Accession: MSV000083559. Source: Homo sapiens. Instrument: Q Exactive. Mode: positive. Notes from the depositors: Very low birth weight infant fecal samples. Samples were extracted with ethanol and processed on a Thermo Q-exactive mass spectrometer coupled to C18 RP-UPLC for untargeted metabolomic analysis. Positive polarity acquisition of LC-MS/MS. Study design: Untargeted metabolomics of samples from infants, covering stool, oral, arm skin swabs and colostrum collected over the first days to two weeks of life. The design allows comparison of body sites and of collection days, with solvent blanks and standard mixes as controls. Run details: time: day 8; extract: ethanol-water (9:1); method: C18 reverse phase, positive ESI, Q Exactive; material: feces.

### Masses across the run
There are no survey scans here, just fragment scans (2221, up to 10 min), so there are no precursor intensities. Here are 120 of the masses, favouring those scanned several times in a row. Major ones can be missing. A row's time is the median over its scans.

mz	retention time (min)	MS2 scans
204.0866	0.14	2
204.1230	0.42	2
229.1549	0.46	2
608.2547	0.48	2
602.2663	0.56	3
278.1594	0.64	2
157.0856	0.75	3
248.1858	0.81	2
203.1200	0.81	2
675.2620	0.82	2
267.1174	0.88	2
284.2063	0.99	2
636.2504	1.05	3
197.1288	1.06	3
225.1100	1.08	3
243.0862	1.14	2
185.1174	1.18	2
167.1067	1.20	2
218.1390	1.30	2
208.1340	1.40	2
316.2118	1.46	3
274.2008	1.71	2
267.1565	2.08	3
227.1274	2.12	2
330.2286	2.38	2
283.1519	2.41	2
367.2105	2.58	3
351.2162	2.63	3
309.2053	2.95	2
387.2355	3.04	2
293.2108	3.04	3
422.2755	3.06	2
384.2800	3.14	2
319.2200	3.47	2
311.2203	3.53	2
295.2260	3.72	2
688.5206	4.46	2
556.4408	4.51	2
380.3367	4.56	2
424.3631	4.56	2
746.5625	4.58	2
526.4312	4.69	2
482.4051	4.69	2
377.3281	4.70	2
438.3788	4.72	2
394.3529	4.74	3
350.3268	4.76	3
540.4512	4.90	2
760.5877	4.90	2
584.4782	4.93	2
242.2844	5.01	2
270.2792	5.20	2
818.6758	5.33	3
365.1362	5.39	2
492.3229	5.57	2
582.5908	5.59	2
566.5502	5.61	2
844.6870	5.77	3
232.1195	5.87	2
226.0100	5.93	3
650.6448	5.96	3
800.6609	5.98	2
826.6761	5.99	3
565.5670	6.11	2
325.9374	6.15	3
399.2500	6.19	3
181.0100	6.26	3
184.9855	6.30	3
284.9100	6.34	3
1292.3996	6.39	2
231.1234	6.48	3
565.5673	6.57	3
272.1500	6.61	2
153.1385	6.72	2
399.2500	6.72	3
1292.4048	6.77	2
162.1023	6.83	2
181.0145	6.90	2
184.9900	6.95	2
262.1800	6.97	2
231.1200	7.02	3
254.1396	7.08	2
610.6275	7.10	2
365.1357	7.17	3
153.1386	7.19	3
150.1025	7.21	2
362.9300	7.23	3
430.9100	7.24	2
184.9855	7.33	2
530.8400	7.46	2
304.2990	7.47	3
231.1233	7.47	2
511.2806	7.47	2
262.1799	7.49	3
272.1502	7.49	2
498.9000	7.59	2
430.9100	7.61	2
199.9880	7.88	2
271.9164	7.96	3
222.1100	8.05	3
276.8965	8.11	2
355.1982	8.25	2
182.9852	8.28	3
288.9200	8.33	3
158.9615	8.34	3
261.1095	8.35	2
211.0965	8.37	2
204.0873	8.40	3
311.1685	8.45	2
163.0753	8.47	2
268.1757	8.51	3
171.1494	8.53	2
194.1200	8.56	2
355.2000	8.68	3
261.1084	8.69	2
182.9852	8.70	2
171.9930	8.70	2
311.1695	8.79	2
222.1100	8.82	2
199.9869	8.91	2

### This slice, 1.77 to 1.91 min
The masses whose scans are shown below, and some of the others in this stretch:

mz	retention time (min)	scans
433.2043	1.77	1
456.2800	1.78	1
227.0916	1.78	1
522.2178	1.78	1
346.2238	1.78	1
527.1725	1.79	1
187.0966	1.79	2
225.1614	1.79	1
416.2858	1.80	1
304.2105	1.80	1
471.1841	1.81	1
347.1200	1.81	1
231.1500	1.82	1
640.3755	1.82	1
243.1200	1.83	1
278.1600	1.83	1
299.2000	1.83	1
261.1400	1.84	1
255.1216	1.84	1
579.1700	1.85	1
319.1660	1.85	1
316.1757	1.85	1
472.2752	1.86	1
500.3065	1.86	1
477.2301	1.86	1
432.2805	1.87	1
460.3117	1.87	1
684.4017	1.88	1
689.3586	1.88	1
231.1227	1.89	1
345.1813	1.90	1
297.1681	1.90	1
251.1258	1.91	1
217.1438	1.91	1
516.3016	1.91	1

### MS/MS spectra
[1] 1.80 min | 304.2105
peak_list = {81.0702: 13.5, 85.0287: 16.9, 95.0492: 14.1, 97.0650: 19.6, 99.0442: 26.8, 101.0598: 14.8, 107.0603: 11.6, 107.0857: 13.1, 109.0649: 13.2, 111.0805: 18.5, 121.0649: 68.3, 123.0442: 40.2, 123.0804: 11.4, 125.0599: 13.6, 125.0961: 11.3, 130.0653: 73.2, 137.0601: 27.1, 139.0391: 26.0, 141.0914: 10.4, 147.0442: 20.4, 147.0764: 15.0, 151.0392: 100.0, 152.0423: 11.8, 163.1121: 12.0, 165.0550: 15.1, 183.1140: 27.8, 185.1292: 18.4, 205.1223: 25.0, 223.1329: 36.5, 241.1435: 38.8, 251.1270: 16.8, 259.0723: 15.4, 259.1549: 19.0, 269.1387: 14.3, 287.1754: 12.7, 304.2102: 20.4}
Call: By mass alone: 130.0653 C9H8N+, 107.0857 C8H11+, 107.0603 C6H7N2+, 85.0287 C4H5O2+, 81.0702 C6H9+. Commonly read as 130.0653 (indole methylene), though other structures fit.

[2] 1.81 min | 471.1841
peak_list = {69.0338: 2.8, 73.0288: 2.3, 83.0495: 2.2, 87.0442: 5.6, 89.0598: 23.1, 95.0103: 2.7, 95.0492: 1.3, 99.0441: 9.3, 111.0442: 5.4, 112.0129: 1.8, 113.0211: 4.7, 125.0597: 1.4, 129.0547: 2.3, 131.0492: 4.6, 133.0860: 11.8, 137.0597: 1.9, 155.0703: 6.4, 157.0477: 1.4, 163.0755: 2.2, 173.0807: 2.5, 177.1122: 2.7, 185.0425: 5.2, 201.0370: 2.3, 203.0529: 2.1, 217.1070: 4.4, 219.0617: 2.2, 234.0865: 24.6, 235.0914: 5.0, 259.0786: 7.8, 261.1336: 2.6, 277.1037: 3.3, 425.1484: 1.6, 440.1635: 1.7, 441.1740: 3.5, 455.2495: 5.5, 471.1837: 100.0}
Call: Likely formula C20H32O11 ([M+Na]+, ion C20H32NaO11+). Confidence 0.90.
Annotated peaks: 69.0338 C4H5O+; 73.0288 C3H5O2+; 83.0495 C5H7O+; 87.0442 C4H7O2+; 89.0598 C4H9O2+; 95.0103 C3H4NaO2+; 95.0492 C6H7O+; 99.0441 C5H7O2+; 111.0442 C6H7O2+; 113.0211 C3H6NaO3+; 125.0597 C7H9O2+; 129.0547 C6H9O3+; 131.0492 C9H7O+; 133.0860 C6H13O3+; 137.0597 C8H9O2+; 155.0703 C8H11O3+; 157.0477 C5H10NaO4+; 163.0755 C10H11O2+; 173.0807 C8H13O4+; 177.1122 C8H17O4+; 185.0425 C6H10NaO5+; 201.0370 C6H10NaO6+; 203.0529 C6H12NaO6+; 217.1070 C10H17O5+; 219.0617 C10H12NaO4+; 234.0865 C11H15NaO4+•; 259.0786 C9H16NaO7+; 261.1336 C12H21O6+; 277.1037 C13H18NaO5+; 441.1740 C19H30NaO10+; 471.1837 precursor
Possible structures for C20H32O11 [M+Na]+ (probability): COc1cc(CCCO)cc(OC)c1OC(CO)COC1OC(CO)C(O)C(O)C1O (in silico) 0.08; COc1cc(OC(CO)COC2OC(CO)C(O)C(O)C2O)c(OC)cc1CCCO 0.06; something else 0.86

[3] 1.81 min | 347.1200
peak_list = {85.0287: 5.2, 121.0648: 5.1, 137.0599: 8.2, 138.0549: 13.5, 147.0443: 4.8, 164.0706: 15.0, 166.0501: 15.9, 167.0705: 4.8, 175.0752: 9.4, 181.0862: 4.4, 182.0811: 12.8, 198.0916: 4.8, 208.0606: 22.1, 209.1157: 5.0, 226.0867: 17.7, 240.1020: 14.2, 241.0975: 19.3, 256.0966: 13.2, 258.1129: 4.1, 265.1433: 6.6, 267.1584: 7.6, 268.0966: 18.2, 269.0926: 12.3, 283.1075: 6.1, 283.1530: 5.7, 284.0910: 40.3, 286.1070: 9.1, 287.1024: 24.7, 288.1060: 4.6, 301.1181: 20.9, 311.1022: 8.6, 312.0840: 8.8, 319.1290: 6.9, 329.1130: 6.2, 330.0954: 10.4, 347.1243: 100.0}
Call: Mass differences fit H2O + NH3 to 312.0840. By mass alone: 85.0287 C4H5O2+.

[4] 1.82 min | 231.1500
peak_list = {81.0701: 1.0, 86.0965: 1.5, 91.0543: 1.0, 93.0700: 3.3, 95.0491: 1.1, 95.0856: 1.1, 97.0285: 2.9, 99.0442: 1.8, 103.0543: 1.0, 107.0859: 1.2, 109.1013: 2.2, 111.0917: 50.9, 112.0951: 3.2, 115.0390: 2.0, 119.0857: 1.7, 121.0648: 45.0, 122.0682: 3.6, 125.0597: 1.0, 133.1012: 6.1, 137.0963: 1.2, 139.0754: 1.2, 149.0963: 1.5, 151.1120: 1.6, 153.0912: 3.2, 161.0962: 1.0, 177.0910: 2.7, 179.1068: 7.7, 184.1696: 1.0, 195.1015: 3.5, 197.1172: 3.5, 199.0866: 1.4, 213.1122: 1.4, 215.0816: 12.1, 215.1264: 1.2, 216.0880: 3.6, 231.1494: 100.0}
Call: Best ion formula, uncertain: C14H19N2O+. This spectrum alone may not be enough to confirm it. Confidence 0.83.
Annotated peaks: 93.0700 C7H9+; 109.1013 C8H13+; 111.0917 C6H11N2+; 121.0648 C8H9O+; 133.1012 C10H13+; 231.1494 precursor

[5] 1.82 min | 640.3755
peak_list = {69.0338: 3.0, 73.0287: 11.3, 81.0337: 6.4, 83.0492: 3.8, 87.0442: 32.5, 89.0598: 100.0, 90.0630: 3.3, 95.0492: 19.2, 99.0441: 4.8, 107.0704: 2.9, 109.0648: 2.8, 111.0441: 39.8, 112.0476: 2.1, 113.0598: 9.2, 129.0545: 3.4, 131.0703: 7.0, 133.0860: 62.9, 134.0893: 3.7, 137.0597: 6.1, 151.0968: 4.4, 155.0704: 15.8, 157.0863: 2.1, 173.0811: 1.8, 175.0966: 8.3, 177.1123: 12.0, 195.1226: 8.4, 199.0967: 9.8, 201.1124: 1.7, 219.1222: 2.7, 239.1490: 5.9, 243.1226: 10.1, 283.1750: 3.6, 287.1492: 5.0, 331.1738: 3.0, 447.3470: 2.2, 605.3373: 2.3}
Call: By mass alone: 89.0598 C4H9O2+, 87.0442 C4H7O2+, 73.0287 C3H5O2+. Commonly read as 89.0598 (polyethylene glycol unit), though other structures fit.

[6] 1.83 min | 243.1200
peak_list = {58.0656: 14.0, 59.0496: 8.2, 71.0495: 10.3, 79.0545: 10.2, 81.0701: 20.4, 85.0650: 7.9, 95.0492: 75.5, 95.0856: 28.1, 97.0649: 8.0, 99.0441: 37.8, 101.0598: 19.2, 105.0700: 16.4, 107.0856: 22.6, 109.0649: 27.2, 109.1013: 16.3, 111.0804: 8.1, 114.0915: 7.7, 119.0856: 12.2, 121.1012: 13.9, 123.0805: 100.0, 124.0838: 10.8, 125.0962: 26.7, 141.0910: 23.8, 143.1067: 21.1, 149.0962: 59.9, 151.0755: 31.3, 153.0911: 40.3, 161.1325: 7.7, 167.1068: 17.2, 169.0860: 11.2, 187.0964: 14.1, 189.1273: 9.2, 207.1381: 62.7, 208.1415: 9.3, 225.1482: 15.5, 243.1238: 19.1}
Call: By mass alone: 119.0856 C9H11+, 107.0856 C8H11+, 105.0700 C8H9+, 81.0701 C6H9+, 79.0545 C6H7+, 59.0496 C3H7O+.

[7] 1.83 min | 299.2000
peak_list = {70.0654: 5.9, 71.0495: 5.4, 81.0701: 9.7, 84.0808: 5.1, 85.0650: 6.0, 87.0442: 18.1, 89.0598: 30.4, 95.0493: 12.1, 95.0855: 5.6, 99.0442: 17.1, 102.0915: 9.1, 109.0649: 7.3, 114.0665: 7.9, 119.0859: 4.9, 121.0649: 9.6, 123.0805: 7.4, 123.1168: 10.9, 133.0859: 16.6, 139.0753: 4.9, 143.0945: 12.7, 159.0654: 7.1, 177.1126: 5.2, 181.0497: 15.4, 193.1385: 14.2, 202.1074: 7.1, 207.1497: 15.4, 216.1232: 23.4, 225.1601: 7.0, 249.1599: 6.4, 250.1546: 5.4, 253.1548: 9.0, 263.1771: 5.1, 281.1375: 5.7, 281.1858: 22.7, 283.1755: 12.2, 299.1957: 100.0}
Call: By mass alone: 123.1168 C9H15+, 119.0859 C9H11+, 95.0855 C7H11+, 89.0598 C4H9O2+, 87.0442 C4H7O2+, 84.0808 C5H10N+, 81.0701 C6H9+, 71.0495 C4H7O+, 70.0654 C4H8N+. Commonly read as 89.0598 (polyethylene glycol unit), 84.0808 (lysine or pipecolate immonium), 70.0654 (proline immonium), though other structures fit.

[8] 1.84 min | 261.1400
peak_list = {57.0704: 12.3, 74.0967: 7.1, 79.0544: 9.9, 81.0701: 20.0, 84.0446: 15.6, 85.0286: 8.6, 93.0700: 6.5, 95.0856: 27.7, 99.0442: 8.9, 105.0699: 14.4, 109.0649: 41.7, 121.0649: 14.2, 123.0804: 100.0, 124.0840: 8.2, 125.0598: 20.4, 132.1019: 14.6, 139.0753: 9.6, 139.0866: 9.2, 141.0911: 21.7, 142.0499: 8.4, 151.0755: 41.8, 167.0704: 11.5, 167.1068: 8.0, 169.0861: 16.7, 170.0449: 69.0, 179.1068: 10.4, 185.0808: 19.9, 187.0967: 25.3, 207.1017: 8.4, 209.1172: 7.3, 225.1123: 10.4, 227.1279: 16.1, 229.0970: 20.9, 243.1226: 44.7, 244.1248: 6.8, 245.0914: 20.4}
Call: By mass alone: 105.0699 C8H9+, 95.0856 C7H11+, 93.0700 C7H9+, 84.0446 C4H6NO+, 81.0701 C6H9+, 79.0544 C6H7+, 74.0967 C4H12N+, 57.0704 C4H9+. Commonly read as 84.0446 (glutamate or glutamine fragment), though other structures fit.

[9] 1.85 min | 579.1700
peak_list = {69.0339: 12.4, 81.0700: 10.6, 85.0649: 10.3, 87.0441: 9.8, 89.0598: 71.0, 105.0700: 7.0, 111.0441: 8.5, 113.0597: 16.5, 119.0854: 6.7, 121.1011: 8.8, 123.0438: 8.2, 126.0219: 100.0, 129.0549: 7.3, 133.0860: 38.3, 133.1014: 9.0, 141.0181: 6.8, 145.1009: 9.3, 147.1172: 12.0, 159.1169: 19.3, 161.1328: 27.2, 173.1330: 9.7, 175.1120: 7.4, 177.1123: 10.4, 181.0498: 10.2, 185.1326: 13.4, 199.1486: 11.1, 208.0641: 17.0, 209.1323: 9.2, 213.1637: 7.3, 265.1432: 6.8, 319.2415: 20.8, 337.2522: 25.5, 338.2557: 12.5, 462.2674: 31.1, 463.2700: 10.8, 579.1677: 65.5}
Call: Likely formula C25H32O14 ([M+Na]+, ion C25H32NaO14+). A better scan would help confirm this. Confidence 0.84.
Annotated peaks: 69.0339 C4H5O+; 81.0700 C6H9+; 85.0649 C5H9O+; 87.0441 C4H7O2+; 89.0598 C4H9O2+; 105.0700 C8H9+; 111.0441 C6H7O2+; 113.0597 C6H9O2+; 119.0854 C9H11+; 121.1011 C9H13+; 123.0438 C7H7O2+; 129.0549 C6H9O3+; 133.0860 C6H13O3+; 133.1014 C10H13+; 141.0181 C6H5O4+; 145.1009 C11H13+; 147.1172 C11H15+; 159.1169 C12H15+; 161.1328 C12H17+; 173.1330 C13H17+; 175.1120 C12H15O+; 177.1123 C8H17O4+; 181.0498 C9H9O4+; 185.1326 C14H17+; 199.1486 C15H19+; 209.1323 C16H17+; 213.1637 C16H21+; 265.1432 C15H21O4+; 579.1677 precursor

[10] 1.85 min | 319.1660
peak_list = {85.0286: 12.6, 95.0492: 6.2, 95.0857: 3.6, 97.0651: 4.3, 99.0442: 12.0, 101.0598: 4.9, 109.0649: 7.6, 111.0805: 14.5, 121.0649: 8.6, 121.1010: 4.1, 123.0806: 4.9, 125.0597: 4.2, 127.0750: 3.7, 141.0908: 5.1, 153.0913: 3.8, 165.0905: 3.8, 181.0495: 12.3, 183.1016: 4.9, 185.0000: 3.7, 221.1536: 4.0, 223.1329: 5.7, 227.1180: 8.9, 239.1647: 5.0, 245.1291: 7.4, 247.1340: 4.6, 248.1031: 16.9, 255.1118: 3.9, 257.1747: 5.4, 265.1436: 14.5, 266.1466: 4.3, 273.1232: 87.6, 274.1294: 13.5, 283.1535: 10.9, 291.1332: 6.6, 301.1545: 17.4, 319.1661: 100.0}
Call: Likely formula C17H22N2O4 ([M+H]+, ion C17H23N2O4+). Confidence 0.80.
Annotated peaks: 85.0286 C4H5O2+; 95.0492 C6H7O+; 95.0857 C7H11+; 97.0651 C6H9O+; 99.0442 C5H7O2+; 101.0598 C5H9O2+; 109.0649 C7H9O+; 111.0805 C7H11O+; 121.0649 C8H9O+; 121.1010 C9H13+; 123.0806 C8H11O+; 125.0597 C7H9O2+; 127.0750 C7H11O2+; 141.0908 C8H13O2+; 153.0913 C9H13O2+; 165.0905 C10H13O2+; 181.0495 C9H9O4+; 183.1016 C10H15O3+; 221.1536 C14H21O2+; 223.1329 C13H19O3+; 227.1180 C14H15N2O+; 245.1291 C14H17N2O2+; 247.1340 C15H19O3+; 248.1031 C14H16O4+•; 255.1118 C15H15N2O2+; 265.1436 C15H21O4+; 273.1232 C15H17N2O3+; 291.1332 C15H19N2O4+; 301.1545 C17H21N2O3+; 319.1661 precursor

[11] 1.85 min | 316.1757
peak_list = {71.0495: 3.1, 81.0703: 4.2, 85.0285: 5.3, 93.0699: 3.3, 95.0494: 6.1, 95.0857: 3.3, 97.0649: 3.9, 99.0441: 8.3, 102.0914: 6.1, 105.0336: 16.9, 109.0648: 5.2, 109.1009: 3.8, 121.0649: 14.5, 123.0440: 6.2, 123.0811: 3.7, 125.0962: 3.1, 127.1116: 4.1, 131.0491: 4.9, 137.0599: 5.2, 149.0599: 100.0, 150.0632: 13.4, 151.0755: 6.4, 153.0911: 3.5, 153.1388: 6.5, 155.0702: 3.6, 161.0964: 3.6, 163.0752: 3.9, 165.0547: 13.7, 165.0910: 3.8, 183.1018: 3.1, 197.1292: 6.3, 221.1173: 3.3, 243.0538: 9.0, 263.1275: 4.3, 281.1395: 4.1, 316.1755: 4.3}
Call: Likely formula C15H22O6 ([M+NH4]+, ion C15H26NO6+). A better scan would help confirm this. Confidence 0.91.
Annotated peaks: 81.0703 C6H9+; 85.0285 C4H5O2+; 95.0494 C6H7O+; 99.0441 C5H7O2+; 105.0336 C7H5O+; 109.0648 C7H9O+; 121.0649 C8H9O+; 123.0440 C7H7O2+; 127.1116 C8H15O+; 131.0491 C9H7O+; 137.0599 C8H9O2+; 149.0599 C9H9O2+; 151.0755 C9H11O2+; 165.0547 C9H9O3+; 263.1275 C15H19O4+; 281.1395 C15H21O5+; 316.1755 precursor
Possible structures for C15H22O6 [M+NH4]+ (probability): 2-[2-[2-(2-hydroxyethoxy)ethoxy]ethoxy]ethyl benzoate, O=C(OCCOCCOCCOCCO)c1ccccc1 0.44; something else 0.56

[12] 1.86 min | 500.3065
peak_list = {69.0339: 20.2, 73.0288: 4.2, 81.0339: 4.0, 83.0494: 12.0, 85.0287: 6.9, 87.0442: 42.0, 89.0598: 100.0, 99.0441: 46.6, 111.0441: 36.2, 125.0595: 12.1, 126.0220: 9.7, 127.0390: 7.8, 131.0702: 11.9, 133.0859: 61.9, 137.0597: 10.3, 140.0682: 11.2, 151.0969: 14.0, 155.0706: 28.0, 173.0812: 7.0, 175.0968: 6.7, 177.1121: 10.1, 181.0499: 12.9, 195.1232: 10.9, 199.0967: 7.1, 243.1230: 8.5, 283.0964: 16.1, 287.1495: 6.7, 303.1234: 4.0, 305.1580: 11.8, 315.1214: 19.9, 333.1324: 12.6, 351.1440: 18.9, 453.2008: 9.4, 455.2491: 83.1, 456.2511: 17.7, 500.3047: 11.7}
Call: Best ion formula, uncertain: C22H46NO11+. Confidence 0.64.
Annotated peaks: 69.0339 C4H5O+; 73.0288 C3H5O2+; 81.0339 C5H5O+; 83.0494 C5H7O+; 85.0287 C4H5O2+; 87.0442 C4H7O2+; 89.0598 C4H9O2+; 99.0441 C5H7O2+; 111.0441 C6H7O2+; 125.0595 C7H9O2+; 127.0390 C6H7O3+; 131.0702 C6H11O3+; 133.0859 C6H13O3+; 137.0597 C8H9O2+; 151.0969 C6H15O4+; 155.0706 C8H11O3+; 173.0812 C8H13O4+; 175.0968 C8H15O4+; 177.1121 C8H17O4+; 181.0499 C9H9O4+; 195.1232 C8H19O5+; 199.0967 C10H15O4+; 243.1230 C12H19O5+; 455.2491 C20H39O11+; 500.3047 precursor
Possible structures for C22H42O11 [M+NH4]+ (probability): CCOCCOCCOCCOC1COC2C(OCCOCCOCCOCCO)COC12 (in silico) 0.12; something else 0.88

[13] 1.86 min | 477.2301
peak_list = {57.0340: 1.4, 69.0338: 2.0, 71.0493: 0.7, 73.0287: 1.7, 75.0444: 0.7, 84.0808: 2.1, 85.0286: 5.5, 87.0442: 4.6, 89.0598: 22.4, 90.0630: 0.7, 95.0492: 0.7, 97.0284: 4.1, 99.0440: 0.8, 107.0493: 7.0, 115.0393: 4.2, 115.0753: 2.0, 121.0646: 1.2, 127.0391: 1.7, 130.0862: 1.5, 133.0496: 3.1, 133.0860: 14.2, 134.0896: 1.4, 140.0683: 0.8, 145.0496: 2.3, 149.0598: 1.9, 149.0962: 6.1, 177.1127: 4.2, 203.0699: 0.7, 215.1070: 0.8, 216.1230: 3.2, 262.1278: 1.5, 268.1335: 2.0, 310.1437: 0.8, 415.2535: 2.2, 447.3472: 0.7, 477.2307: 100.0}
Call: By mass alone: 115.0393 C5H7O3+, 89.0598 C4H9O2+, 87.0442 C4H7O2+, 85.0286 C4H5O2+, 84.0808 C5H10N+, 73.0287 C3H5O2+, 57.0340 C3H5O+. Commonly read as 89.0598 (polyethylene glycol unit), though other structures fit.

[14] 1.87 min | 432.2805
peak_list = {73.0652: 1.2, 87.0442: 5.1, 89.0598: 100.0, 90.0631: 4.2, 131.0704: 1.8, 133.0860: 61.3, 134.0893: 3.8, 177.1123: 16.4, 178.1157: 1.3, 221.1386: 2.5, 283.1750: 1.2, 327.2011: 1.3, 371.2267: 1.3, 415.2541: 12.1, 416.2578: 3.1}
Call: Likely Nonaethylene glycol, OCCOCCOCCOCCOCCOCCOCCOCCOCCO (C18H38O10, [M+NH4]+). Confidence 0.88.
Annotated peaks: 87.0442 C4H7O2+; 89.0598 C4H9O2+; 133.0860 C6H13O3+; 177.1123 C8H17O4+; 415.2541 C18H39O10+
Possible structures for C18H38O10 [M+NH4]+ (probability): Nonaethylene glycol, OCCOCCOCCOCCOCCOCCOCCOCCOCCO 0.88; something else 0.12

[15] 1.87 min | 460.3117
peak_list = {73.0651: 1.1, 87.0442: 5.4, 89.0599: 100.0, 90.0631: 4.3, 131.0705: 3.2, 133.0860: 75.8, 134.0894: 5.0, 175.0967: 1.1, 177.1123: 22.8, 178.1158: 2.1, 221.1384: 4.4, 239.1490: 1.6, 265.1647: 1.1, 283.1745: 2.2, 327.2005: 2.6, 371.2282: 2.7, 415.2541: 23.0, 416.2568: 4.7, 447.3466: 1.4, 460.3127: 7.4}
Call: Tentatively PEG-10EO, CCOCCOCCOCCOCCOCCOCCOCCOCCOCCO (C20H42O10, [M+NH4]+). Confidence 0.55. Class: Organooxygen compounds.
Annotated peaks: 87.0442 C4H7O2+; 89.0599 C4H9O2+; 133.0860 C6H13O3+; 177.1123 C8H17O4+; 221.1384 C10H21O5+; 415.2541 C18H39O10+; 460.3127 precursor
Possible structures for C20H42O10 [M+NH4]+ (probability): PEG-10EO, CCOCCOCCOCCOCCOCCOCCOCCOCCOCCO 0.55; something else 0.45

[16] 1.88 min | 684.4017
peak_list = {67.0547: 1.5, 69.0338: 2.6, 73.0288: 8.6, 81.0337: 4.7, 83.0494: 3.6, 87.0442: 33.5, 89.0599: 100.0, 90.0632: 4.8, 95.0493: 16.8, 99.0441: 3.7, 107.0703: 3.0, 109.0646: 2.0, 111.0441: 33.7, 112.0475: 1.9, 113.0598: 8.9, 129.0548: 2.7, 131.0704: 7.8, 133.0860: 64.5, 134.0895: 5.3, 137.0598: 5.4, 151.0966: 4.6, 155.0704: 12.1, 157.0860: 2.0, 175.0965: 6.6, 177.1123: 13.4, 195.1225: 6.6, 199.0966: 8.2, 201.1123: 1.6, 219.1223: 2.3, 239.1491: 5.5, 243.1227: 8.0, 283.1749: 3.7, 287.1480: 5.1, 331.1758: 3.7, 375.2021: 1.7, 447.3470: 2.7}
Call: By mass alone: 89.0599 C4H9O2+, 87.0442 C4H7O2+, 73.0288 C3H5O2+. Commonly read as 89.0599 (polyethylene glycol unit), though other structures fit.

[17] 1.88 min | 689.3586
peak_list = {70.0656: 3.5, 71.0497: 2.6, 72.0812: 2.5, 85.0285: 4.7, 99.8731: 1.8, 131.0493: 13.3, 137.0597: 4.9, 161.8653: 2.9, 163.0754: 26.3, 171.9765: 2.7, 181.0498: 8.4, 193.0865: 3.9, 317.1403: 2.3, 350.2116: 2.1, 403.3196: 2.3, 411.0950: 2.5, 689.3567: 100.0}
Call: By mass alone: 85.0285 C4H5O2+, 72.0812 C4H10N+, 71.0497 C4H7O+, 70.0656 C4H8N+.

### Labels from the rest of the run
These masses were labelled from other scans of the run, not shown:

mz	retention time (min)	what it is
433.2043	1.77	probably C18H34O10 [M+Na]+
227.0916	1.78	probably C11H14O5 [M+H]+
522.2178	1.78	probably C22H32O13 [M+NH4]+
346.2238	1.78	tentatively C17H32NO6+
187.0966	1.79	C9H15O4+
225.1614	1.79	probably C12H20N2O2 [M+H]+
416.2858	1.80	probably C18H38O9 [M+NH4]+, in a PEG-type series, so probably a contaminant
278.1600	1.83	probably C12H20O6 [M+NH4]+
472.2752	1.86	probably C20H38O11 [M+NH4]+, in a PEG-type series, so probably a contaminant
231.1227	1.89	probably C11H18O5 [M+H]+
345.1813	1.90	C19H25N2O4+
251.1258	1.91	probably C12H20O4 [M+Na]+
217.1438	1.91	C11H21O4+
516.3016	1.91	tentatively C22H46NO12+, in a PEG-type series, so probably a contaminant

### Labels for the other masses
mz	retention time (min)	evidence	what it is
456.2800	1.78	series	likely an ethoxylated polymer, in a series 44.026 Da apart in neutral mass
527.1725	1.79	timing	probably [M+Na]+ of the molecule that gives 522.2178 (C22H32O13)
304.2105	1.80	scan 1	unknown
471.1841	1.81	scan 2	probably C20H32O11 [M+Na]+
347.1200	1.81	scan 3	unknown
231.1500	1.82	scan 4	tentatively C14H19N2O+
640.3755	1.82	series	likely an ethoxylated polymer, in a series 44.026 Da apart in neutral mass
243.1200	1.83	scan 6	unknown
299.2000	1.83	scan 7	unknown
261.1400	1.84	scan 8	unknown
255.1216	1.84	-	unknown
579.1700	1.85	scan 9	probably C25H32O14 [M+Na]+
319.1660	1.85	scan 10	probably C17H22N2O4 [M+H]+
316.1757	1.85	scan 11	probably C15H22O6 [M+NH4]+
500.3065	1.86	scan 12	tentatively C22H46NO11+, in a PEG-type series, so probably a contaminant
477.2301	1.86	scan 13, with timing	probably [M+Na]+ of the molecule that gives 472.2752 (C20H38O11), in a PEG-type series, so probably a contaminant
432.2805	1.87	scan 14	likely Nonaethylene glycol, C18H38O10 [M+NH4]+, usually a lab contaminant
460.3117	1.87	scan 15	tentatively PEG-10EO, C20H42O10 [M+NH4]+, usually a lab contaminant
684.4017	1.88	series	likely an ethoxylated polymer, in a series 44.026 Da apart in neutral mass
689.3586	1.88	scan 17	unknown
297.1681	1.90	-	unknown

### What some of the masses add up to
- At 1.78 min, 2 masses probably come from one molecule, C22H32O13: 522.2178 [M+NH4]+ and 527.1725 [M+Na]+.
- At 1.86 min, 2 masses probably come from one molecule, C20H38O11, in a PEG-type series, so probably a contaminant: 472.2752 [M+NH4]+ and 477.2301 [M+Na]+.